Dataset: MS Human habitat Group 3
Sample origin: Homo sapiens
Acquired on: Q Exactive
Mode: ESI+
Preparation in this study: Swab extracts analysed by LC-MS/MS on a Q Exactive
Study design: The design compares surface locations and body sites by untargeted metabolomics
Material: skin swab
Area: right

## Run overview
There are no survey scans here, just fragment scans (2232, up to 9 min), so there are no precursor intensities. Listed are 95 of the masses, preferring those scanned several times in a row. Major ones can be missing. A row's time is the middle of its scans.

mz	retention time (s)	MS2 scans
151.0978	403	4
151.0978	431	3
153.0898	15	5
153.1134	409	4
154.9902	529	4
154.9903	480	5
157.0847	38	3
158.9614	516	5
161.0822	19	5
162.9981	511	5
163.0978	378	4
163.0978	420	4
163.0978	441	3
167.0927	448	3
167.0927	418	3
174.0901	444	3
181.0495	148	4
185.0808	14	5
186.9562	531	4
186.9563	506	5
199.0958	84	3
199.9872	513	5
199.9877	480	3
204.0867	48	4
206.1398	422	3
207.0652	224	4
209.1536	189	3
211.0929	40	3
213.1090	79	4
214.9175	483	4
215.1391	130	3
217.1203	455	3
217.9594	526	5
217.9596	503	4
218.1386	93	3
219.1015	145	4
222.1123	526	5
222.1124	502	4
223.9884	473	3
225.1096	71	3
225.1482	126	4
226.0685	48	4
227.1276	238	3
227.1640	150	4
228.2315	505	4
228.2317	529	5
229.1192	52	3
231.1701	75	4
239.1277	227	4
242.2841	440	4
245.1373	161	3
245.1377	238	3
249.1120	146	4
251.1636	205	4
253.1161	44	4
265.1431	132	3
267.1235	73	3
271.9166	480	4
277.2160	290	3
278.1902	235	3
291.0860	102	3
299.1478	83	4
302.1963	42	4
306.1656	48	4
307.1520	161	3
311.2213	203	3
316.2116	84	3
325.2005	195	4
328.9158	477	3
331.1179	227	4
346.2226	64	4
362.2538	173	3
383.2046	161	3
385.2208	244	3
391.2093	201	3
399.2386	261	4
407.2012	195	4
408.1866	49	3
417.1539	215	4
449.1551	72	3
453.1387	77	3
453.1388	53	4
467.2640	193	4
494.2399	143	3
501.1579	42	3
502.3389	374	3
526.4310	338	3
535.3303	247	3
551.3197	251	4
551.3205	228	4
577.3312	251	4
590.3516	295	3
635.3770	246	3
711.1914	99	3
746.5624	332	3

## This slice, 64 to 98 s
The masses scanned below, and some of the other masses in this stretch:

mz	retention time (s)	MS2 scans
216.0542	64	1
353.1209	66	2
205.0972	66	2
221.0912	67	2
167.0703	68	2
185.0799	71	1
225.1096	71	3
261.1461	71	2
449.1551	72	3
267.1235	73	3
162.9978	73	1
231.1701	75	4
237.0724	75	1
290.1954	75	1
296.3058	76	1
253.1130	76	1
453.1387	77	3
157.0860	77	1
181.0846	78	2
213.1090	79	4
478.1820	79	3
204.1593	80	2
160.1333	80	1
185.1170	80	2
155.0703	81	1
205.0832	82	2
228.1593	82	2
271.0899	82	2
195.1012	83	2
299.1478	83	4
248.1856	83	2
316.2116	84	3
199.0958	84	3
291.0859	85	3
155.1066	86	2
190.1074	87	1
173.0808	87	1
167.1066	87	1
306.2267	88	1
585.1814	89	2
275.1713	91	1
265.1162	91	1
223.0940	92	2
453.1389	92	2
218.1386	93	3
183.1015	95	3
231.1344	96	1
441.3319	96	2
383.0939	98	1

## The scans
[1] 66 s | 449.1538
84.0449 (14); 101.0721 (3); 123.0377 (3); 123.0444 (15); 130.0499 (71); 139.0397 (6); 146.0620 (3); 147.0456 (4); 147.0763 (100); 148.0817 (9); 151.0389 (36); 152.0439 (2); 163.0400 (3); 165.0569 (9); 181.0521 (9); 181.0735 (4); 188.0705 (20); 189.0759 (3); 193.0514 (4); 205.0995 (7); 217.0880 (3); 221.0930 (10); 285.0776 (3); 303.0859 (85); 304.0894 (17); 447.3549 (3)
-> Fragment formulas: 303.0859 C16H15O6+, 147.0763 C5H11N2O3+, 130.0499 C5H8NO3+. Ion C21H25N2O9+, likely [M+H]+ of C21H24N2O9; structure open.
Possible structures for C21H24N2O9 [M+H]+ (probability): NC(=O)CCC(NCc1c(O)cc(O)c2c1OC(c1ccc(O)c(O)c1)C(O)C2)C(=O)O (in silico) 15% | other 85%

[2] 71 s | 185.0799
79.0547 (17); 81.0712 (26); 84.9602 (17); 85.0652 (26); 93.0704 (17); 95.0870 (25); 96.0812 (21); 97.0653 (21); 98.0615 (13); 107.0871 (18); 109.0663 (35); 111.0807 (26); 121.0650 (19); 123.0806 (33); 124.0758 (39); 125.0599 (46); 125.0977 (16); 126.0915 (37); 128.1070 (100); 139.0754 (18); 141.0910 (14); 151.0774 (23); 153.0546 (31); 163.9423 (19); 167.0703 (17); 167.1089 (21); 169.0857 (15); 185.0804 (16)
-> Ion formula C9H13O4+; adduct and structure open. This scan alone may not settle the call. Much of the strong signal is not assigned to this ion.

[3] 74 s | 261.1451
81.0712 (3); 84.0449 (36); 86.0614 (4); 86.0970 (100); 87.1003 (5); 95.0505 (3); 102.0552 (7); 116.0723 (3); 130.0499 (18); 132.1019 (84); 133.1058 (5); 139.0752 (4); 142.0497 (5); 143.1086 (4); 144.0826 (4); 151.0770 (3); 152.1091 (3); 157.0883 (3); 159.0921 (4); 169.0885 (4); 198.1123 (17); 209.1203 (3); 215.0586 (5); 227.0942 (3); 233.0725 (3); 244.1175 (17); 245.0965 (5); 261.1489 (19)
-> gamma-Glutamylleucine, C11H20N2O5, [M+H]+, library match (level 2). SMILES CC(C)CC(N=C(O)CCC(N)C(=O)O)C(=O)O A positional isomer or stereoisomer could give the same spectrum.

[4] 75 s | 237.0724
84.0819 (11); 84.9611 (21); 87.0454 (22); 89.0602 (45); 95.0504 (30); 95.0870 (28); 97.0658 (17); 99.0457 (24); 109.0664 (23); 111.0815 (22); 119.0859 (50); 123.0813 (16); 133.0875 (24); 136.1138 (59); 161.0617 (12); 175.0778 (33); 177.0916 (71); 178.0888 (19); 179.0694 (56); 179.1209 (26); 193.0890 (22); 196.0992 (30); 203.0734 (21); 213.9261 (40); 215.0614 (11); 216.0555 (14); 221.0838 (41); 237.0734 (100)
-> Fragments with one fitting formula: 89.0602 C4H9O2+.

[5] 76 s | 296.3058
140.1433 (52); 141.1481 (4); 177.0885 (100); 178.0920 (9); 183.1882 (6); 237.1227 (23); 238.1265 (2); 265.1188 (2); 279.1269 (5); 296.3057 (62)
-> Ion formula C18H38N3+; adduct and structure open. This scan alone may not settle the call. Much of the strong signal is not assigned to this ion.

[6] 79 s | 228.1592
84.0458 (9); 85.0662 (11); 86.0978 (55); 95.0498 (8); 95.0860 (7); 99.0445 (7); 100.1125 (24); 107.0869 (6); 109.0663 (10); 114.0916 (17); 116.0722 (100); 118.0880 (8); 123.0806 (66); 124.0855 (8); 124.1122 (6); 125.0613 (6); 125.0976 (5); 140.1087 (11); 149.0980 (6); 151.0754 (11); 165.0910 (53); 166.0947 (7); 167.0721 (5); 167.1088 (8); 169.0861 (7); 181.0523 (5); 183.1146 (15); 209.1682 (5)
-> Ion formula C12H22NO3+; adduct and structure open. This scan alone may not settle the call.

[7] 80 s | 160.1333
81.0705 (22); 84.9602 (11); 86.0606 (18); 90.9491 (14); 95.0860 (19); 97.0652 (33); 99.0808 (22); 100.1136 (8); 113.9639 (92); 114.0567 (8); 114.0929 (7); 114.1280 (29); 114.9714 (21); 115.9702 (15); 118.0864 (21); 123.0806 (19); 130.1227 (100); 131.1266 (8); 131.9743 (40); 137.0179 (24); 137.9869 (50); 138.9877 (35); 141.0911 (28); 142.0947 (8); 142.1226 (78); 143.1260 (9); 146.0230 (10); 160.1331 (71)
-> Ion formula C8H18NO2+; adduct and structure open.

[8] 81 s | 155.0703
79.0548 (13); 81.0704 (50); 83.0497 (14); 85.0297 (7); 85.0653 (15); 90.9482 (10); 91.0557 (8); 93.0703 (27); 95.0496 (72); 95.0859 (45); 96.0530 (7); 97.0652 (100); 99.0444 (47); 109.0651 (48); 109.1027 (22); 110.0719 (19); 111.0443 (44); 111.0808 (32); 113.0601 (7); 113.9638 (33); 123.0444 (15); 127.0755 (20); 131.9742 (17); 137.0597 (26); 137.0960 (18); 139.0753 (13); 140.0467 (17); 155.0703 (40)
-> Ion formula C8H11O3+; adduct and structure open.

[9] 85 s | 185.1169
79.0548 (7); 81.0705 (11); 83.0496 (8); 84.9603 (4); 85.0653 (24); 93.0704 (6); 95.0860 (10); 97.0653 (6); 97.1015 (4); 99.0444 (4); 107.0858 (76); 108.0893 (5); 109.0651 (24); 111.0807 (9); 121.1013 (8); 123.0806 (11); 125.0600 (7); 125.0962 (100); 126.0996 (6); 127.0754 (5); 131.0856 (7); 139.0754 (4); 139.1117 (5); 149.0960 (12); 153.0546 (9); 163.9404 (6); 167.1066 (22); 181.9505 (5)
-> Fragments: 167.1066 C10H15O2+, 109.0651 C7H9O+, 107.0858 C8H11+, 85.0653 C5H9O+. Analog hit: 3-hydroxy-4-decenoic acid | CCCCCC=CC(O)CC(=O)O | [M+H-H2O]+ | delta +15.9949 | +O. That gives C10H17O3+. The formula is firmer than the structure.

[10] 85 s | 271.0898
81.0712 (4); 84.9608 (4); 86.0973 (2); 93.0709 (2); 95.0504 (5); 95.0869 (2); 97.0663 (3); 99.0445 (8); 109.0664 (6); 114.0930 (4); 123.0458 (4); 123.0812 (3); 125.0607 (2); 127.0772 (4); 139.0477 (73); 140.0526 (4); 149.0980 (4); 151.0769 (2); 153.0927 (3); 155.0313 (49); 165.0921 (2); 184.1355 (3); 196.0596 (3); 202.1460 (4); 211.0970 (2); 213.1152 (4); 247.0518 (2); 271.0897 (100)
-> [M+Na]+ of C9H16N2O6; best candidate, uncertain: Tetrahydrouridine, O=C1NC(O)CCN1C1OC(CO)C(O)C1O. This scan alone may not settle the call.
Possible structures for C9H16N2O6 [M+Na]+ (probability): Tetrahydrouridine, O=C1NC(O)CCN1C1OC(CO)C(O)C1O 54% | other 46%

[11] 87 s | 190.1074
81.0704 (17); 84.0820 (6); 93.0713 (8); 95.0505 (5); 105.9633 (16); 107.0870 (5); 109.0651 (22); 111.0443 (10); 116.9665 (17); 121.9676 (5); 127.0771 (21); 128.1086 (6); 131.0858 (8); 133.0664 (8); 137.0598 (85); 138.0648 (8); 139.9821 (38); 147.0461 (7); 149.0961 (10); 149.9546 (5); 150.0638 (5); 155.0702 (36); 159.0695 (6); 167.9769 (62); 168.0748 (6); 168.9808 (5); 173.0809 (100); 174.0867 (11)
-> Ion C8H16NO4+, likely [M+NH4]+ of C8H12O4; structure open.

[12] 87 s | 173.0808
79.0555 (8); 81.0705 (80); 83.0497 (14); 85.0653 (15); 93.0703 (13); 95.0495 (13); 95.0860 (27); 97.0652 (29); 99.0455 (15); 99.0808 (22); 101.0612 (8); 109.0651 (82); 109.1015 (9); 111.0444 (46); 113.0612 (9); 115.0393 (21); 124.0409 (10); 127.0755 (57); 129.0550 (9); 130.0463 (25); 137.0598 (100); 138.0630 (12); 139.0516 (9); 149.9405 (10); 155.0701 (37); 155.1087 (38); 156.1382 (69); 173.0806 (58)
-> Ion formula C8H13O4+; adduct and structure open.

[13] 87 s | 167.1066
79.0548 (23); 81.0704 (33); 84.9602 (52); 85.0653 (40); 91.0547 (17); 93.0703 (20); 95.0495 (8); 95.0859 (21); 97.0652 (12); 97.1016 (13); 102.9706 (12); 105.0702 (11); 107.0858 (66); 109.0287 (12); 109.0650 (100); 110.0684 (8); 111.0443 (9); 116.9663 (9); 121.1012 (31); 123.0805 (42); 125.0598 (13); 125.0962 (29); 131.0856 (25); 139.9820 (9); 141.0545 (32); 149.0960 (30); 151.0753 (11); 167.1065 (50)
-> Ion C10H15O2+, likely [M+H]+ of C10H14O2; structure open.

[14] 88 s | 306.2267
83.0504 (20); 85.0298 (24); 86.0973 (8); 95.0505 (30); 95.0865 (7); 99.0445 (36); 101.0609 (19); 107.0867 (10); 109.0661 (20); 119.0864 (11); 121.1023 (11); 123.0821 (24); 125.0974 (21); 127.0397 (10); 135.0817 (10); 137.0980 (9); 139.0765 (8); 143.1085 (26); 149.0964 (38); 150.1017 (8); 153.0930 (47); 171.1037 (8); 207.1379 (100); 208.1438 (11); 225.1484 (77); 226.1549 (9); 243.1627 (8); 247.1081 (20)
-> Fragments with one fitting formula: 99.0445 C5H7O2+.

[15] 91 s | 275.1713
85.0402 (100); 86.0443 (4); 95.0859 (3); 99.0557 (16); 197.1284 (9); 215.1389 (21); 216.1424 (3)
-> Formula candidates: C11H23N4O4+ 0.77. If right, neutral C11H22N4O4, [M+H]+. Fragments with one fitting formula: 99.0557 C4H7N2O+, 85.0402 C3H5N2O+.

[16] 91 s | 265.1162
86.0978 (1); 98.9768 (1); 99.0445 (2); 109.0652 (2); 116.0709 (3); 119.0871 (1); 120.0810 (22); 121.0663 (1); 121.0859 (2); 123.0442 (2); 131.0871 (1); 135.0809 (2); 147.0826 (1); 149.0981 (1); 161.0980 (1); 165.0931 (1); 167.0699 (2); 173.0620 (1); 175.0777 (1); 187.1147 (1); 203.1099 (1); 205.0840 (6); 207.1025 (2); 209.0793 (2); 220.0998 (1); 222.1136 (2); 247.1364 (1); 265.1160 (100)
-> Best ion formula, uncertain: C11H18N2NaO4+. Another ion of the same compound would help confirm this.

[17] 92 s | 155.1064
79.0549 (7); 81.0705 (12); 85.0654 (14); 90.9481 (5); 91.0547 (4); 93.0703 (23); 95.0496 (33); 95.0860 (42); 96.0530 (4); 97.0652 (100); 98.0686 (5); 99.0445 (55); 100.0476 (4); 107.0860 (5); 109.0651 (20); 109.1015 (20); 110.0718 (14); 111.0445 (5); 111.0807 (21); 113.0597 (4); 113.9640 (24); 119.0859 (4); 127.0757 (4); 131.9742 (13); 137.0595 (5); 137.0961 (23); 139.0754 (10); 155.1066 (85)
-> Assigned ions: 99.0445 C5H7O2+, 97.0652 C6H9O+, 95.0860 C7H11+. Ion formula C9H15O2+; adduct and structure open.

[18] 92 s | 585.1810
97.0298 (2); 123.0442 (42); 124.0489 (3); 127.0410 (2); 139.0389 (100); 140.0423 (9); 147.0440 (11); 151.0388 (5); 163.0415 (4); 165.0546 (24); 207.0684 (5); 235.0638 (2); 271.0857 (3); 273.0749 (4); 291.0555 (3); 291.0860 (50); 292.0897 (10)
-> Fragments: 291.0860 C15H15O6+, 139.0389 C7H7O3+, 123.0442 C7H7O2+. Ion formula C26H33O15+; adduct and structure open.

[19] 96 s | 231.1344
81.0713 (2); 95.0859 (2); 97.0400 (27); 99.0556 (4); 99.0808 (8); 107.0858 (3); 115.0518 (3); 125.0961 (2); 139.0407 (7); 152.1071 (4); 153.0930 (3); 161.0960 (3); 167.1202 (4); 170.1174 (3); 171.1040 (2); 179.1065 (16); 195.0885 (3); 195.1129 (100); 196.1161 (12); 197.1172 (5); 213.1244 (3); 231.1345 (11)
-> Formula candidates: C10H19N2O4+ 0.73. If right, neutral C10H18N2O4, [M+H]+. Under C10H19N2O4+: assigned product ions: 195.1129 C10H15N2O2+, 99.0808 C6H11O+, 97.0400 C4H5N2O+. Neutral losses: 2 H2O to 195.1129.

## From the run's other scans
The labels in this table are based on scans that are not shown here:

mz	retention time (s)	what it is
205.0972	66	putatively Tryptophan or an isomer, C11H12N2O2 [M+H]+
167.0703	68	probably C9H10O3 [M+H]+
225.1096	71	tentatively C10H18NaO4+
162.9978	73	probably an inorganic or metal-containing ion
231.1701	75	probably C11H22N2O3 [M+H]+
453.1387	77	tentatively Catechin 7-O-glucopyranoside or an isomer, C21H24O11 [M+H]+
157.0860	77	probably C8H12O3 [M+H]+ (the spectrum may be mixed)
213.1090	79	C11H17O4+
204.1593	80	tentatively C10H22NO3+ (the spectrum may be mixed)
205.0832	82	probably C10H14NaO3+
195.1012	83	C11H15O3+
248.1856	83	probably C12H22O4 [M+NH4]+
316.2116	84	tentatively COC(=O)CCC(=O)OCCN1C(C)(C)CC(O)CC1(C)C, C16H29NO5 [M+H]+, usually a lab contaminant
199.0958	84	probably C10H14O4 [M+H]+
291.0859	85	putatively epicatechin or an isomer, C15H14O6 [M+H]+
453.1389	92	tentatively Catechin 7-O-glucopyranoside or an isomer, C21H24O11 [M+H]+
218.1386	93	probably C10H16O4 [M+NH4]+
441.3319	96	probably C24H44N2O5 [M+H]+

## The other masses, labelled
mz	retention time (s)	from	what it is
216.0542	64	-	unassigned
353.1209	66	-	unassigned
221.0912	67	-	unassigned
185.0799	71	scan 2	probably C9H13O4+ (the spectrum may be mixed)
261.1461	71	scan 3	putatively gamma-Glutamylleucine or an isomer, C11H20N2O5 [M+H]+
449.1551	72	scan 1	probably C21H24N2O9 [M+H]+
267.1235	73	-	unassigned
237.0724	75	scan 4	unassigned
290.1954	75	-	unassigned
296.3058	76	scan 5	probably C18H38N3+ (the spectrum may be mixed)
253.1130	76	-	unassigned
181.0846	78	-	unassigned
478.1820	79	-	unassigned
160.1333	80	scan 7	probably C8H18NO2+
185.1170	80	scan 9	C10H17O3+
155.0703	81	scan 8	C8H11O3+
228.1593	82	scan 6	probably C12H22NO3+
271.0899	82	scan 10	tentatively Tetrahydrouridine, C9H16N2O6 [M+Na]+
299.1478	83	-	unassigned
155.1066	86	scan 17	C9H15O2+
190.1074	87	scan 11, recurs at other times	probably C8H12O4 [M+NH4]+ (perhaps background, or a peak's tail)
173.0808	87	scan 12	C8H13O4+
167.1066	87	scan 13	probably C10H14O2 [M+H]+
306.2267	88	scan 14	unassigned
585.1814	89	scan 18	C26H33O15+
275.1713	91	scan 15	unassigned
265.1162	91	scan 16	tentatively C11H18N2NaO4+
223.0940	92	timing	probably [M+Na]+ of the molecule that gives 218.1386 (C10H16O4)
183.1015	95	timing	probably [M+H-H2O]+ of the molecule that gives 218.1386 (C10H16O4)
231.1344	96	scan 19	unassigned
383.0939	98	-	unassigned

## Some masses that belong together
- At 93 s, 3 masses probably come from one molecule, C10H16O4: 218.1386 [M+NH4]+, 223.0940 [M+Na]+ and 183.1015 [M+H-H2O]+.